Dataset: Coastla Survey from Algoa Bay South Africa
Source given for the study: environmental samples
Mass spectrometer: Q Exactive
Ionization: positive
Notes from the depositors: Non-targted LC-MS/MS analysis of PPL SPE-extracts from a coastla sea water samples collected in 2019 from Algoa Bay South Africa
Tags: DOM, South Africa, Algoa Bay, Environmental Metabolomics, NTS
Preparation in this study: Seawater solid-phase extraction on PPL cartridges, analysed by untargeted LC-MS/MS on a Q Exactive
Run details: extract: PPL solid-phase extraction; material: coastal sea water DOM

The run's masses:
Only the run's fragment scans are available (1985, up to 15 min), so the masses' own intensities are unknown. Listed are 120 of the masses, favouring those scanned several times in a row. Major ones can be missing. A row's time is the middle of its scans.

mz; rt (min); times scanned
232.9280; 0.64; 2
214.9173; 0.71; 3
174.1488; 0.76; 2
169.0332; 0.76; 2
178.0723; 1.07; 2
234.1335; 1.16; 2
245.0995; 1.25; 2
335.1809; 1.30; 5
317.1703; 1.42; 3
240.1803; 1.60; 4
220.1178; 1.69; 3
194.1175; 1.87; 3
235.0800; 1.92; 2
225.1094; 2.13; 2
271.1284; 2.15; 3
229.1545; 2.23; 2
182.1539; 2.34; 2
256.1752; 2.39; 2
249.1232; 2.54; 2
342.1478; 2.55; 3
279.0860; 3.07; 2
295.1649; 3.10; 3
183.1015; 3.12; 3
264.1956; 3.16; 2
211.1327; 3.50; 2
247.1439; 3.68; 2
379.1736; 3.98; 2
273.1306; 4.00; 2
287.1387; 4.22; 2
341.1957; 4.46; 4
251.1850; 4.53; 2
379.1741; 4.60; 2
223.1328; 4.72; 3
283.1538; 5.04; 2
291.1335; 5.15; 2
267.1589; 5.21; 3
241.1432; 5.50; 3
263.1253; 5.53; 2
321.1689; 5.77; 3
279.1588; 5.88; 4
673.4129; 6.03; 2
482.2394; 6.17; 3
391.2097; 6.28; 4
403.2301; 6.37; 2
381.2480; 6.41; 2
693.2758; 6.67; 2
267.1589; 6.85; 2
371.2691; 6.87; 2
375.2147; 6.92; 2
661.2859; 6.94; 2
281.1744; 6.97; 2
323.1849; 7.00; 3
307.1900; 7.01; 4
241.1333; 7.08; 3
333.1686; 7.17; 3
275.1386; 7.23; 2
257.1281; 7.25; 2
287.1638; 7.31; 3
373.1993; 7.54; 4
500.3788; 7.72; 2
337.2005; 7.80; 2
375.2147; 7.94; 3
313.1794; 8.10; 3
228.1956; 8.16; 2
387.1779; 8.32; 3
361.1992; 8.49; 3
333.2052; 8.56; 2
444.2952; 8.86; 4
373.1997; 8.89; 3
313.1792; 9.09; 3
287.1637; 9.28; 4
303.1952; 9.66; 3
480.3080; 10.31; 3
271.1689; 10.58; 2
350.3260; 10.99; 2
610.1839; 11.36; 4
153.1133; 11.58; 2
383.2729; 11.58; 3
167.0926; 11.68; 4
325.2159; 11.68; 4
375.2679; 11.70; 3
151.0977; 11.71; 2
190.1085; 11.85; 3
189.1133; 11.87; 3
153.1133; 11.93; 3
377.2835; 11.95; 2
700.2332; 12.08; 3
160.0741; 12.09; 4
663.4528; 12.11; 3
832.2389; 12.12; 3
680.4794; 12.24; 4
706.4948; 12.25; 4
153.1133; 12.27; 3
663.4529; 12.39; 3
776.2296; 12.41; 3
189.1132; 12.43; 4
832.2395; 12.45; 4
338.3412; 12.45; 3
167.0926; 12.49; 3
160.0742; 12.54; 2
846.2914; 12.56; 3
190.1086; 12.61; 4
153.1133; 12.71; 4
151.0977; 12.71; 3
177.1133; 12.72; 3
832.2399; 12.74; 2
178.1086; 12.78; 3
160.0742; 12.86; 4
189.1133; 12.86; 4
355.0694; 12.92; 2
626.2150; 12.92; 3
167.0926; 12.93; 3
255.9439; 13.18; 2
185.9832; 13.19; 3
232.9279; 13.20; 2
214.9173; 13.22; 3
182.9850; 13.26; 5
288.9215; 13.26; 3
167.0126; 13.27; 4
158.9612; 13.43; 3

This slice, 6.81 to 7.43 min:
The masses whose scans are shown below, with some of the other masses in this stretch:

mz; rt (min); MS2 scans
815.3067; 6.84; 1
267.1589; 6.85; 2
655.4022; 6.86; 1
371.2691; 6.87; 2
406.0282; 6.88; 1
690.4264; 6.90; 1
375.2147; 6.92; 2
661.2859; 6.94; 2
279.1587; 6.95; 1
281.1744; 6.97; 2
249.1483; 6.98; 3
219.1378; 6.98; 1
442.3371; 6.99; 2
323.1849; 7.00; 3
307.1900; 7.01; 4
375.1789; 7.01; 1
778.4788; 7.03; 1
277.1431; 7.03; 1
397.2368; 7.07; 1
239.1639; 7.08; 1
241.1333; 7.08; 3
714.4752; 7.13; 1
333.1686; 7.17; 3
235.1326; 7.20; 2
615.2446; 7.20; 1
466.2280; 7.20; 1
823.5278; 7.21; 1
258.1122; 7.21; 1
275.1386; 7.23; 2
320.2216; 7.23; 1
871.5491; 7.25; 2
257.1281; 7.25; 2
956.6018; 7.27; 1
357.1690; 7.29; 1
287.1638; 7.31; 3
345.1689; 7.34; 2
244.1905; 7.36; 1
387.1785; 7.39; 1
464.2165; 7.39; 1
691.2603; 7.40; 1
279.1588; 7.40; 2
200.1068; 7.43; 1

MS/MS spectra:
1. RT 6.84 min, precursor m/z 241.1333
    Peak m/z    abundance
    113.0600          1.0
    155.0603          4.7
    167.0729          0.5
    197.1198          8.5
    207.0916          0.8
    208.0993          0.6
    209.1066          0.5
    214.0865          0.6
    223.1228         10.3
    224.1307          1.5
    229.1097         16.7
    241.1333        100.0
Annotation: C15H17N2O+; most likely C15H16N2O as [M+H]+. No structure assigned.
Peak assignments:
m/z 241.1333 C15H17N2O+ precursor
m/z 223.1228 C15H15N2+ (H2O lost)
m/z 207.0916 C14H11N2+
m/z 197.1198 C14H15N+•
m/z 155.0603 C10H7N2+ (C5H10O lost)

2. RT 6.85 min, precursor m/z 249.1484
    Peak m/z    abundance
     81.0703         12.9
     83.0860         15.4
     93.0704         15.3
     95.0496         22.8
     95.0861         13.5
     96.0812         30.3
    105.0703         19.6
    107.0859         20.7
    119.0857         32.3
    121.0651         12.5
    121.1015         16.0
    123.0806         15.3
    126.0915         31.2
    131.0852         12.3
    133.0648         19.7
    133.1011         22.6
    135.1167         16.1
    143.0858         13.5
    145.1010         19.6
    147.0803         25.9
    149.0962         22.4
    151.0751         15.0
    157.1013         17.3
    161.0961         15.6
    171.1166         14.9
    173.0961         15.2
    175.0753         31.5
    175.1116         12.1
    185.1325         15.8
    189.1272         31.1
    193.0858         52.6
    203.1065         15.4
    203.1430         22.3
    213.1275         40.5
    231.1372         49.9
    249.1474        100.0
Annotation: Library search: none. No confident formula. Mass differences fit 2 H2O to 213.1275, CH2O2 to 203.1430, C4H8 to 193.0858, C2H4O2 to 189.1272. Fragments with one fitting formula: 171.1166 C13H15+, 157.1013 C12H13+, 149.0962 C10H13O+, 145.1010 C11H13+, 143.0858 C11H11+, 135.1167 C10H15+, 133.1011 C10H13+, 131.0852 C10H11+, 126.0915 C7H12NO+, 123.0806 C8H11O+, 121.1015 C9H13+, 121.0651 C8H9O+, 119.0857 C9H11+, 107.0859 C8H11+, 105.0703 C8H9+, 96.0812 C6H10N+, 95.0861 C7H11+, 95.0496 C6H7O+, 93.0704 C7H9+, 83.0860 C6H11+, 81.0703 C6H9+.

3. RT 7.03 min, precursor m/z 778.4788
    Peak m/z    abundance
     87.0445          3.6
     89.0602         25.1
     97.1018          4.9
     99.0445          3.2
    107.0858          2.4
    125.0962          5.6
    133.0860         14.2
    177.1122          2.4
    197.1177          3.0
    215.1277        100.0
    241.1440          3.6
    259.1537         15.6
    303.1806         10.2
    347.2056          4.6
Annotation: C35H72NO17+; most likely C35H68O17 as [M+NH4]+. No structure assigned.
Candidates for C35H68O17 [M+NH4]+, with the chance of each:
22% O=C(O)CCCCCCCC(=O)OCCOCCOCCOCCOCCOCCOCCOCCOCCOCCOCCOCCOCCO (in silico)
78% not listed
Peak assignments:
m/z 303.1806 C15H27O6+
m/z 259.1537 C13H23O5+
m/z 215.1277 C11H19O4+
m/z 133.0860 C6H13O3+
m/z 125.0962 C8H13O+
m/z 97.1018 C7H13+
m/z 89.0602 C4H9O2+

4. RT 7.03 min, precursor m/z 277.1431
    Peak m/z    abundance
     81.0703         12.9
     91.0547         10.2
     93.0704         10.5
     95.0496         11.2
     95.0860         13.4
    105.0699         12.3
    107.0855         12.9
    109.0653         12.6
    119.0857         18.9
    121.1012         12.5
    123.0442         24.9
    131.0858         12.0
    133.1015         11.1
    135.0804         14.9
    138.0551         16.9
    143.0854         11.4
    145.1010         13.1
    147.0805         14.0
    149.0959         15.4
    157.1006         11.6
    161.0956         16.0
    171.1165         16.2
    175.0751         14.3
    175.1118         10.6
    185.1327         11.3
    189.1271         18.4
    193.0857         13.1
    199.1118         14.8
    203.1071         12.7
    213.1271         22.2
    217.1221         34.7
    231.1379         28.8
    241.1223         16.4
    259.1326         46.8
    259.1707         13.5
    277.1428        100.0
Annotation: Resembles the [M+H]+ spectrum of parthenolide (C=C1C(=O)OC2C1CCC(C)=CCCC1(C)OC21, m/z 249.1485); the precursor differs by +CO. Likely C16H20O4, observed as [M+H]+. The formula is firmer than the structure.
Peak assignments:
m/z 277.1428 C16H21O4+ precursor
m/z 259.1326 C16H19O3+ (H2O lost)
m/z 241.1223 C16H17O2+ (2 H2O lost)
m/z 231.1379 C15H19O2+ (CH2O2 lost)
m/z 217.1221 C14H17O2+ (C2H4O2 lost)
m/z 213.1271 C15H17O+ (CH2O2 + H2O lost)
m/z 203.1071 C13H15O2+ (C3H6O2 lost)
m/z 199.1118 C14H15O+ (C2H6O3 lost)
m/z 189.1271 C13H17O+ (C3H4O3 lost)
m/z 185.1327 C14H17+ (C2H4O4 lost)
m/z 175.1118 C12H15O+
m/z 175.0751 C11H11O2+
m/z 171.1165 C13H15+
m/z 161.0956 C11H13O+
m/z 157.1006 C12H13+
m/z 149.0959 C10H13O+
m/z 147.0805 C10H11O+
m/z 145.1010 C11H13+
m/z 143.0854 C11H11+
m/z 135.0804 C9H11O+
m/z 133.1015 C10H13+
m/z 131.0858 C10H11+
m/z 121.1012 C9H13+
m/z 119.0857 C9H11+
m/z 109.0653 C7H9O+
m/z 107.0855 C8H11+
m/z 105.0699 C8H9+
m/z 95.0860 C7H11+
m/z 95.0496 C6H7O+
m/z 93.0704 C7H9+
m/z 91.0547 C7H7+
m/z 81.0703 C6H9+

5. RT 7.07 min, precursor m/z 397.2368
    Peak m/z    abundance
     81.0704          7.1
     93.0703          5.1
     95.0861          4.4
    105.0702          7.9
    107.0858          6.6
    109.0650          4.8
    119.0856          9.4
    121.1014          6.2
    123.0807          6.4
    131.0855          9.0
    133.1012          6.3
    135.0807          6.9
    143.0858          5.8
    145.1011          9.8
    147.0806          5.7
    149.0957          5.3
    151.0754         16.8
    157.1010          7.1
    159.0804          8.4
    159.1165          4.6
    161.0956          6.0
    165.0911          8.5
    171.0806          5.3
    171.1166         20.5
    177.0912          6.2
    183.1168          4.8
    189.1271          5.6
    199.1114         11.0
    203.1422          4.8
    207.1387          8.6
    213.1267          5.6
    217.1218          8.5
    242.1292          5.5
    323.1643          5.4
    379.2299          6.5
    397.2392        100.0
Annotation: Composition C25H33O4+; not identified further. Class: Prenol lipids.
Peak assignments:
m/z 397.2392 C25H33O4+ precursor
m/z 323.1643 C21H23O3+ (C4H10O lost)
m/z 217.1218 C14H17O2+
m/z 207.1387 C13H19O2+
m/z 199.1114 C14H15O+
m/z 189.1271 C13H17O+
m/z 183.1168 C14H15+
m/z 177.0912 C11H13O2+
m/z 171.1166 C13H15+
m/z 171.0806 C12H11O+
m/z 165.0911 C10H13O2+
m/z 161.0956 C11H13O+
m/z 159.1165 C12H15+
m/z 159.0804 C11H11O+
m/z 157.1010 C12H13+
m/z 151.0754 C9H11O2+
m/z 149.0957 C10H13O+
m/z 147.0806 C10H11O+
m/z 145.1011 C11H13+
m/z 143.0858 C11H11+
m/z 135.0807 C9H11O+
m/z 133.1012 C10H13+
m/z 131.0855 C10H11+
m/z 123.0807 C8H11O+
m/z 121.1014 C9H13+
m/z 119.0856 C9H11+
m/z 109.0650 C7H9O+
m/z 107.0858 C8H11+
m/z 105.0702 C8H9+
m/z 95.0861 C7H11+
m/z 93.0703 C7H9+
m/z 81.0704 C6H9+

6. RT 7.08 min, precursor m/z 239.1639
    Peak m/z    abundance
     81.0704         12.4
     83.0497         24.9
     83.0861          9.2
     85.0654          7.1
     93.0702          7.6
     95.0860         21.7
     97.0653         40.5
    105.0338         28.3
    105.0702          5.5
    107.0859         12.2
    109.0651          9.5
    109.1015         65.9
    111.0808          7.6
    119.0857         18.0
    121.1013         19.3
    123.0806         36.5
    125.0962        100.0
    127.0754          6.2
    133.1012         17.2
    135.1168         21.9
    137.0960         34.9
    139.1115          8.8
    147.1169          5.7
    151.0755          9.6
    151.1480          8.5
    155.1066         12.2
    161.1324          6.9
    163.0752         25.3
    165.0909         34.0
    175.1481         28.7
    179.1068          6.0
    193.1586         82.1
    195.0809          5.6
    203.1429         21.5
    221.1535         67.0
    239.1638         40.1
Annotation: C14H23O3+; most likely C14H22O3 as [M+H]+. No structure assigned.
Peak assignments:
m/z 239.1638 C14H23O3+ precursor
m/z 221.1535 C14H21O2+ (H2O lost)
m/z 203.1429 C14H19O+ (2 H2O lost)
m/z 193.1586 C13H21O+ (CH2O2 lost)
m/z 179.1068 C11H15O2+ (C3H8O lost)
m/z 175.1481 C13H19+ (CH2O2 + H2O lost)
m/z 165.0909 C10H13O2+ (C4H10O lost)
m/z 161.1324 C12H17+ (C2H6O3 lost)
m/z 155.1066 C9H15O2+ (C5H8O lost)
m/z 151.1480 C11H19+ (C3H4O3 lost)
m/z 151.0755 C9H11O2+ (C5H12O lost)
m/z 147.1169 C11H15+ (C3H8O3 lost)
m/z 139.1115 C9H15O+
m/z 137.0960 C9H13O+
m/z 135.1168 C10H15+
m/z 133.1012 C10H13+
m/z 127.0754 C7H11O2+
m/z 125.0962 C8H13O+
m/z 123.0806 C8H11O+
m/z 121.1013 C9H13+
m/z 119.0857 C9H11+
m/z 111.0808 C7H11O+
m/z 109.1015 C8H13+
m/z 109.0651 C7H9O+
m/z 107.0859 C8H11+
m/z 105.0702 C8H9+
m/z 105.0338 C7H5O+
m/z 97.0653 C6H9O+
m/z 95.0860 C7H11+
m/z 93.0702 C7H9+
m/z 85.0654 C5H9O+
m/z 83.0861 C6H11+
m/z 83.0497 C5H7O+
m/z 81.0704 C6H9+

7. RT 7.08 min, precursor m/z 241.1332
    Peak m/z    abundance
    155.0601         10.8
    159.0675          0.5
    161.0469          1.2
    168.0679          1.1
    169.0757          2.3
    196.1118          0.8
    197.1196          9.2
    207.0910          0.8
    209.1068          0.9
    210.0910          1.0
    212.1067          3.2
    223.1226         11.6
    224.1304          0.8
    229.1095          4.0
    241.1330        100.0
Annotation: C15H17N2O+; most likely C15H16N2O as [M+H]+. No structure assigned.
Peak assignments:
m/z 241.1330 C15H17N2O+ precursor
m/z 223.1226 C15H15N2+ (H2O lost)
m/z 212.1067 C14H14NO+ (CH3N lost)
m/z 210.0910 C14H12NO+ (CH5N lost)
m/z 209.1068 C14H13N2+ (CH4O lost)
m/z 197.1196 C14H15N+•
m/z 196.1118 C14H14N+ (CH3NO lost)
m/z 169.0757 C11H9N2+ (C4H8O lost)
m/z 155.0601 C10H7N2+ (C5H10O lost)

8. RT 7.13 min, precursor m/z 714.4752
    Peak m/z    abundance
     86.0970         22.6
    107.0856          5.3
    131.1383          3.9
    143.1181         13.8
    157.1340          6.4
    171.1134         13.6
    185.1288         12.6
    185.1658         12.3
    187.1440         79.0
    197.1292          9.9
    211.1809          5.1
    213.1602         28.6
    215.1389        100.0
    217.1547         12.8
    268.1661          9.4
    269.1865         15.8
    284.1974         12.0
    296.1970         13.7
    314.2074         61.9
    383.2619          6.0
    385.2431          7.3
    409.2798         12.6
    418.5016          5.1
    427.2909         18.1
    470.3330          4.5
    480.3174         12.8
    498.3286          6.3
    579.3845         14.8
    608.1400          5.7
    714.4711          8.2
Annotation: C34H64N7O9+; most likely C34H63N7O9 as [M+H]+. No structure assigned.
Peak assignments:
m/z 714.4711 C34H64N7O9+ precursor
m/z 498.3286 C24H44N5O6+
m/z 409.2798 C20H41O8+
m/z 385.2431 C17H37O9+
m/z 383.2619 C14H35N6O6+
m/z 314.2074 C15H28N3O4+
m/z 296.1970 C15H26N3O3+
m/z 284.1974 C14H26N3O3+
m/z 269.1865 C14H25N2O3+
m/z 268.1661 C13H22N3O3+
m/z 217.1547 C10H21N2O3+
m/z 215.1389 C10H19N2O3+
m/z 213.1602 C11H21N2O2+
m/z 211.1809 C12H23N2O+
m/z 197.1292 C10H17N2O2+
m/z 187.1440 C9H19N2O2+
m/z 185.1658 C10H21N2O+
m/z 185.1288 C9H17N2O2+
m/z 171.1134 C8H15N2O2+
m/z 157.1340 C8H17N2O+
m/z 143.1181 C7H15N2O+
m/z 107.0856 C8H11+
m/z 86.0970 C5H12N+

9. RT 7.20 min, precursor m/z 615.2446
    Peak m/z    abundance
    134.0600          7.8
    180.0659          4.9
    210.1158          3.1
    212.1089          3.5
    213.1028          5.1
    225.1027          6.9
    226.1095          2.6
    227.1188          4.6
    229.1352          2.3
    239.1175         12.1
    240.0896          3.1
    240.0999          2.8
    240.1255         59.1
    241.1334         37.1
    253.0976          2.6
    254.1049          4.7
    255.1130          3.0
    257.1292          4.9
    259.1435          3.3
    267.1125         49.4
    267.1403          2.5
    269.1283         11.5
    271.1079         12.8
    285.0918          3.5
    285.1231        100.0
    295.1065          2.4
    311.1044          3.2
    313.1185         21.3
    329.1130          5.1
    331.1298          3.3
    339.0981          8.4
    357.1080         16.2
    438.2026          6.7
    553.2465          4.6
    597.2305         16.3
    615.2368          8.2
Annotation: C33H35N4O8+; most likely C33H34N4O8 as [M+H]+. No structure assigned.
Peak assignments:
m/z 553.2465 C32H33N4O5+ (CH2O3 lost)
m/z 438.2026 C24H28N3O5+
m/z 357.1080 C18H17N2O6+
m/z 339.0981 C18H15N2O5+
m/z 329.1130 C17H17N2O5+
m/z 313.1185 C17H17N2O4+
m/z 285.1231 C16H17N2O3+
m/z 271.1079 C15H15N2O3+
m/z 269.1283 C16H17N2O2+
m/z 267.1125 C16H15N2O2+
m/z 257.1292 C15H17N2O2+
m/z 241.1334 C15H17N2O+
m/z 240.1255 C15H16N2O+•
m/z 239.1175 C15H15N2O+
m/z 227.1188 C14H15N2O+
m/z 225.1027 C14H13N2O+
m/z 213.1028 C13H13N2O+
m/z 180.0659 C9H10NO3+
m/z 134.0600 C8H8NO+

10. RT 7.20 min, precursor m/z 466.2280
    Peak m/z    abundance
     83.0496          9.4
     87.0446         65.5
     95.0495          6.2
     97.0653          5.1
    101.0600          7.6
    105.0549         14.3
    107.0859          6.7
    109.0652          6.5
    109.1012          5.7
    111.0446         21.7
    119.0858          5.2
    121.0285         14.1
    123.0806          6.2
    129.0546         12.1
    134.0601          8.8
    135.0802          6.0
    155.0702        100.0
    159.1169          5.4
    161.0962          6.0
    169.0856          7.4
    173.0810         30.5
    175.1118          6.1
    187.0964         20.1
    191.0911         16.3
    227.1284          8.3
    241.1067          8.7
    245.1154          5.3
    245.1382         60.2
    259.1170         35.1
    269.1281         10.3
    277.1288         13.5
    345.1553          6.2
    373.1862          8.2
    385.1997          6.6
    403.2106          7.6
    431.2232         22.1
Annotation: C20H36NO11+; most likely C20H32O11 as [M+NH4]+. No structure assigned.
Candidates for C20H32O11 [M+NH4]+, with the chance of each:
34% CC(O)CC(=O)OC(C)CC(=O)OC(C)CC(=O)OC(C)CC(=O)OC(C)CC(=O)O
66% not listed
Peak assignments:
m/z 373.1862 C18H29O8+ (C2H7NO3 lost)
m/z 345.1553 C16H25O8+
m/z 277.1288 C12H21O7+
m/z 245.1382 C12H21O5+
m/z 241.1067 C12H17O5+
m/z 227.1284 C12H19O4+
m/z 191.0911 C8H15O5+
m/z 187.0964 C9H15O4+
m/z 175.1118 C12H15O+
m/z 173.0810 C8H13O4+
m/z 169.0856 C9H13O3+
m/z 161.0962 C11H13O+
m/z 159.1169 C12H15+
m/z 155.0702 C8H11O3+
m/z 135.0802 C9H11O+
m/z 129.0546 C6H9O3+
m/z 123.0806 C8H11O+
m/z 121.0285 C7H5O2+
m/z 119.0858 C9H11+
m/z 111.0446 C6H7O2+
m/z 109.1012 C8H13+
m/z 109.0652 C7H9O+
m/z 107.0859 C8H11+
m/z 105.0549 C4H9O3+
m/z 101.0600 C5H9O2+
m/z 97.0653 C6H9O+
m/z 95.0495 C6H7O+
m/z 87.0446 C4H7O2+
m/z 83.0496 C5H7O+

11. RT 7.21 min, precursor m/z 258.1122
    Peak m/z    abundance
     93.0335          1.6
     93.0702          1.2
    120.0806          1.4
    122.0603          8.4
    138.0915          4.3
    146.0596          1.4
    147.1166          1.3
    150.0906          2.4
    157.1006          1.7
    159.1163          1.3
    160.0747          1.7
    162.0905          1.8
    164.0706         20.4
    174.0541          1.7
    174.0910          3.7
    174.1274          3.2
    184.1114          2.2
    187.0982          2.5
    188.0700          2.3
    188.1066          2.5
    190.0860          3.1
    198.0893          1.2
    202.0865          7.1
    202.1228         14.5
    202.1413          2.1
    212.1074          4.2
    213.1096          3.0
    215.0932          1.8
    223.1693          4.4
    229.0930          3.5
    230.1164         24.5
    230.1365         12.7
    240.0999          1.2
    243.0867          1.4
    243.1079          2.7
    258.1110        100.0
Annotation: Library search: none. No confident formula. Mass differences fit CH2O2 to 212.1074. Fragments with one fitting formula: 147.1166 C11H15+, 138.0915 C8H12NO+, 122.0603 C7H8NO+, 120.0806 C8H10N+, 93.0702 C7H9+, 93.0335 C6H5O+.

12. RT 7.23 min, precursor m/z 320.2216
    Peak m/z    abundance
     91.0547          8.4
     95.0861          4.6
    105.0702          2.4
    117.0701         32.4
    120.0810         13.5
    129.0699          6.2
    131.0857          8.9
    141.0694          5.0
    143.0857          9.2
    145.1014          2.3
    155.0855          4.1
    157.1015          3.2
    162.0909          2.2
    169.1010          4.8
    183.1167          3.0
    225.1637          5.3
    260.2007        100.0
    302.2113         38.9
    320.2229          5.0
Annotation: C19H30NO3+; most likely C19H29NO3 as [M+H]+. No structure assigned.
Peak assignments:
m/z 320.2229 C19H30NO3+ precursor
m/z 302.2113 C19H28NO2+ (H2O lost)
m/z 260.2007 C17H26NO+ (C2H4O2 lost)
m/z 225.1637 C17H21+
m/z 169.1010 C13H13+
m/z 155.0855 C12H11+
m/z 143.0857 C11H11+
m/z 141.0694 C11H9+
m/z 131.0857 C10H11+
m/z 129.0699 C10H9+
m/z 120.0810 C8H10N+
m/z 117.0701 C9H9+
m/z 95.0861 C7H11+
m/z 91.0547 C7H7+

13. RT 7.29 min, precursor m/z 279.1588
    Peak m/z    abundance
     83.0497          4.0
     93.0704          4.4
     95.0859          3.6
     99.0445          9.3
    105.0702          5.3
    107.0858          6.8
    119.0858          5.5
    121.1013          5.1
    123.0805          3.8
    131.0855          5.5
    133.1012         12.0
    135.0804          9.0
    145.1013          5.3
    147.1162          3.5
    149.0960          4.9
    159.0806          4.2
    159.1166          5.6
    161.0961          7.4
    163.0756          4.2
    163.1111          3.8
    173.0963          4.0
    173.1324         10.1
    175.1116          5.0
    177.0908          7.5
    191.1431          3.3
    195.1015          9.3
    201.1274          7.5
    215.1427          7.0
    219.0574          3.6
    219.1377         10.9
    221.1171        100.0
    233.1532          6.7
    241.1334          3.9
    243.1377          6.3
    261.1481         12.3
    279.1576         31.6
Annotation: Composition C16H23O4+; not identified further. This scan alone may not settle the call.
Peak assignments:
m/z 279.1576 C16H23O4+ precursor
m/z 261.1481 C16H21O3+ (H2O lost)
m/z 243.1377 C16H19O2+ (2 H2O lost)
m/z 233.1532 C15H21O2+ (CH2O2 lost)
m/z 221.1171 C13H17O3+ (C3H6O lost)
m/z 219.1377 C14H19O2+ (C2H4O2 lost)
m/z 215.1427 C15H19O+ (CH2O2 + H2O lost)
m/z 201.1274 C14H17O+ (C2H6O3 lost)
m/z 195.1015 C11H15O3+ (C5H8O lost)
m/z 177.0908 C11H13O2+
m/z 175.1116 C12H15O+
m/z 173.1324 C13H17+
m/z 173.0963 C12H13O+
m/z 163.0756 C10H11O2+
m/z 161.0961 C11H13O+
m/z 159.1166 C12H15+
m/z 159.0806 C11H11O+
m/z 149.0960 C10H13O+
m/z 145.1013 C11H13+
m/z 135.0804 C9H11O+
m/z 133.1012 C10H13+
m/z 131.0855 C10H11+
m/z 121.1013 C9H13+
m/z 119.0858 C9H11+
m/z 107.0858 C8H11+
m/z 105.0702 C8H9+
m/z 99.0445 C5H7O2+
m/z 93.0704 C7H9+

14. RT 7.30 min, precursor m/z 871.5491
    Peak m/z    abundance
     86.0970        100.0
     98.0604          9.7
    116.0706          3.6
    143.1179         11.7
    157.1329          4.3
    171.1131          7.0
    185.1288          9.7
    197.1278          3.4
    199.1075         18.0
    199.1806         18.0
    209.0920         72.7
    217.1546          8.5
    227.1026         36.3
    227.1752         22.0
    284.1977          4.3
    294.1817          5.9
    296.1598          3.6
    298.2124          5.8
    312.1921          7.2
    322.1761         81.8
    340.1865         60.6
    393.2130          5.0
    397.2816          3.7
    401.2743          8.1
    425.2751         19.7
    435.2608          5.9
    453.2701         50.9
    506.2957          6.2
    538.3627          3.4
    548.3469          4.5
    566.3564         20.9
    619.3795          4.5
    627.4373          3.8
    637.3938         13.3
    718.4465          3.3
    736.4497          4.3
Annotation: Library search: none. No confident formula. Fragments with one fitting formula: 171.1131 C8H15N2O2+, 143.1179 C7H15N2O+, 98.0604 C5H8NO+, 86.0970 C5H12N+.

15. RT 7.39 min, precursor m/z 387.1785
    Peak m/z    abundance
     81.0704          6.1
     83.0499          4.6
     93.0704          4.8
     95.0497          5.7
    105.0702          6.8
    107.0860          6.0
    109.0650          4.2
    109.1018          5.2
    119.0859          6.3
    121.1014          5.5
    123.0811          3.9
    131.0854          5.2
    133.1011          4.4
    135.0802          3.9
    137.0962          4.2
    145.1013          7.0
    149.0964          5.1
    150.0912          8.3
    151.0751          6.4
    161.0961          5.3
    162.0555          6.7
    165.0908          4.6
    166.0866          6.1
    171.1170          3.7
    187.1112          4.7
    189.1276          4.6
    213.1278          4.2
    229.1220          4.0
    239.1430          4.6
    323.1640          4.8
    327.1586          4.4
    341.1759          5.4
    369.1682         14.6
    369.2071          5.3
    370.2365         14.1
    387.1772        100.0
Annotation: C20H28NaO6+; most likely C20H28O6 as [M+Na]+. No structure assigned. This scan alone may not settle the call.
Peak assignments:
m/z 387.1772 C20H28NaO6+ precursor
m/z 369.1682 C20H26NaO5+ (H2O lost)
m/z 327.1586 C20H23O4+
m/z 239.1430 C17H19O+
m/z 229.1220 C15H17O2+
m/z 213.1278 C15H17O+
m/z 189.1276 C13H17O+
m/z 187.1112 C13H15O+
m/z 171.1170 C13H15+
m/z 165.0908 C10H13O2+
m/z 161.0961 C11H13O+
m/z 151.0751 C9H11O2+
m/z 149.0964 C10H13O+
m/z 145.1013 C11H13+
m/z 137.0962 C9H13O+
m/z 135.0802 C9H11O+
m/z 133.1011 C10H13+
m/z 131.0854 C10H11+
m/z 123.0811 C8H11O+
m/z 121.1014 C9H13+
m/z 119.0859 C9H11+
m/z 109.1018 C8H13+
m/z 109.0650 C7H9O+
m/z 107.0860 C8H11+
m/z 105.0702 C8H9+
m/z 95.0497 C6H7O+
m/z 93.0704 C7H9+
m/z 83.0499 C5H7O+
m/z 81.0704 C6H9+

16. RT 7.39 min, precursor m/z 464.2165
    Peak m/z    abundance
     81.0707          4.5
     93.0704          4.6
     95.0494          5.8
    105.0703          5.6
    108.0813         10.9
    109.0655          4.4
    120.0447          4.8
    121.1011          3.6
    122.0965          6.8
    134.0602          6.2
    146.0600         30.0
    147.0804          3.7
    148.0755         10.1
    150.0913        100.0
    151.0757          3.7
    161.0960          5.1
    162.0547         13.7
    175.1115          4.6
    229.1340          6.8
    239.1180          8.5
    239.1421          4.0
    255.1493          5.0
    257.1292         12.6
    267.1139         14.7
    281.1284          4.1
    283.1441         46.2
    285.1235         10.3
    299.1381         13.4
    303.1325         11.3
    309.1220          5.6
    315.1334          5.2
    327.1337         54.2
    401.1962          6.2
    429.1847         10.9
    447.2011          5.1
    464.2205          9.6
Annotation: Composition C26H30N3O5+; not identified further. Class: Tetrapyrroles and derivatives.
Peak assignments:
m/z 464.2205 C26H30N3O5+ precursor
m/z 327.1337 C18H19N2O4+
m/z 315.1334 C17H19N2O4+
m/z 285.1235 C16H17N2O3+
m/z 283.1441 C17H19N2O2+
m/z 281.1284 C17H17N2O2+
m/z 267.1139 C16H15N2O2+
m/z 257.1292 C15H17N2O2+
m/z 255.1493 C16H19N2O+
m/z 239.1180 C15H15N2O+
m/z 229.1340 C14H17N2O+
m/z 175.1115 C12H15O+
m/z 162.0547 C9H8NO2+
m/z 161.0960 C11H13O+
m/z 150.0913 C9H12NO+
m/z 148.0755 C9H10NO+
m/z 146.0600 C9H8NO+
m/z 134.0602 C8H8NO+
m/z 122.0965 C8H12N+
m/z 120.0447 C7H6NO+
m/z 109.0655 C7H9O+
m/z 108.0813 C7H10N+
m/z 105.0703 C8H9+
m/z 95.0494 C6H7O+
m/z 93.0704 C7H9+
m/z 81.0707 C6H9+

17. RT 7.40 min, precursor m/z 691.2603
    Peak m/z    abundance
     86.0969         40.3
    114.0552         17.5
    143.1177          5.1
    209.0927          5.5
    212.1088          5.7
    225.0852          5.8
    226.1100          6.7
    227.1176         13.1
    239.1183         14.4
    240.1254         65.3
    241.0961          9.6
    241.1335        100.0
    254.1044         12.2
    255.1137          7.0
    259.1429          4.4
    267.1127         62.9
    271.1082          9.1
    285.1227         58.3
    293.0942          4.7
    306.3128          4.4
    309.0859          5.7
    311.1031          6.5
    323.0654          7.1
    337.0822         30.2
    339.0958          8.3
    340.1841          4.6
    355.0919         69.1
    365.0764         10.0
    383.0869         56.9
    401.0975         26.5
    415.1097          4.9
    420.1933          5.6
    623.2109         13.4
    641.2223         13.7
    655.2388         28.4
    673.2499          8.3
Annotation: C35H39N4O11+; most likely C35H38N4O11 as [M+H]+. No structure assigned.
Peak assignments:
m/z 673.2499 C35H37N4O10+ (H2O lost)
m/z 655.2388 C35H35N4O9+ (2 H2O lost)
m/z 623.2109 C31H33N3O11+•
m/z 420.1933 C24H26N3O4+
m/z 415.1097 C15H19N4O10+
m/z 401.0975 C19H17N2O8+
m/z 383.0869 C19H15N2O7+
m/z 365.0764 C19H13N2O6+
m/z 355.0919 C18H15N2O6+
m/z 337.0822 C18H13N2O5+
m/z 311.1031 C17H15N2O4+
m/z 293.0942 C5H17N4O10+
m/z 271.1082 C15H15N2O3+
m/z 267.1127 C16H15N2O2+
m/z 255.1137 C15H15N2O2+
m/z 241.1335 C15H17N2O+
m/z 240.1254 C15H16N2O+•
m/z 239.1183 C15H15N2O+
m/z 227.1176 C14H15N2O+
m/z 209.0927 C10H13N2O3+
m/z 143.1177 C7H15N2O+
m/z 114.0552 C5H8NO2+
m/z 86.0969 C5H12N+

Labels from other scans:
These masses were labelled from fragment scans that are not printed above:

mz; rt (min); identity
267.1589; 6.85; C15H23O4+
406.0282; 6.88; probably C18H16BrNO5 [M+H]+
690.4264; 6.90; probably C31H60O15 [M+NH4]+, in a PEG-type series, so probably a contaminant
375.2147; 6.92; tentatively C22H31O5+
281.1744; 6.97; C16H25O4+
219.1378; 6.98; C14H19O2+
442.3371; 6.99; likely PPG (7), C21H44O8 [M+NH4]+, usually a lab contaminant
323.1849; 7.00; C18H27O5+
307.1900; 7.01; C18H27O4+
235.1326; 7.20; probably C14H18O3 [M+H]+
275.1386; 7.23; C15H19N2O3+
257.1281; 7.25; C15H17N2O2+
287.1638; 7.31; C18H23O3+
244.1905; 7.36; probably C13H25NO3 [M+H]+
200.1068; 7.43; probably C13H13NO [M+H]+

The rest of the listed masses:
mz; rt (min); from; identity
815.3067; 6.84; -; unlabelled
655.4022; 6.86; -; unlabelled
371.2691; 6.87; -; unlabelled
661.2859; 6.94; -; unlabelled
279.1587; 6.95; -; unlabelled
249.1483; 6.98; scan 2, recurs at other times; unlabelled (perhaps background, or a peak's tail)
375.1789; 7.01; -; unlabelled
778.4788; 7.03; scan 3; probably C35H68O17 [M+NH4]+, in a PEG-type series, so probably a contaminant
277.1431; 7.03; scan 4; probably C16H20O4 [M+H]+
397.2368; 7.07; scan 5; C25H33O4+
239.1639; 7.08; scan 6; probably C14H22O3 [M+H]+
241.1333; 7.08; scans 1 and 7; probably C15H16N2O [M+H]+
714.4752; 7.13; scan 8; probably C34H63N7O9 [M+H]+
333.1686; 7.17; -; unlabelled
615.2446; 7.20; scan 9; probably C33H34N4O8 [M+H]+
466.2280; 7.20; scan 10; probably C20H32O11 [M+NH4]+
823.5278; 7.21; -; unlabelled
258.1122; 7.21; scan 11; unlabelled
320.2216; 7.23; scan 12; probably C19H29NO3 [M+H]+
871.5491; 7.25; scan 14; unlabelled
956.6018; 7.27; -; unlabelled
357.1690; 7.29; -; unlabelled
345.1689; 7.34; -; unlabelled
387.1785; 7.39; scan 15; probably C20H28O6 [M+Na]+
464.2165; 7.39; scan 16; C26H30N3O5+
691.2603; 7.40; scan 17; probably C35H38N4O11 [M+H]+
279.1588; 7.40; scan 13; probably C16H23O4+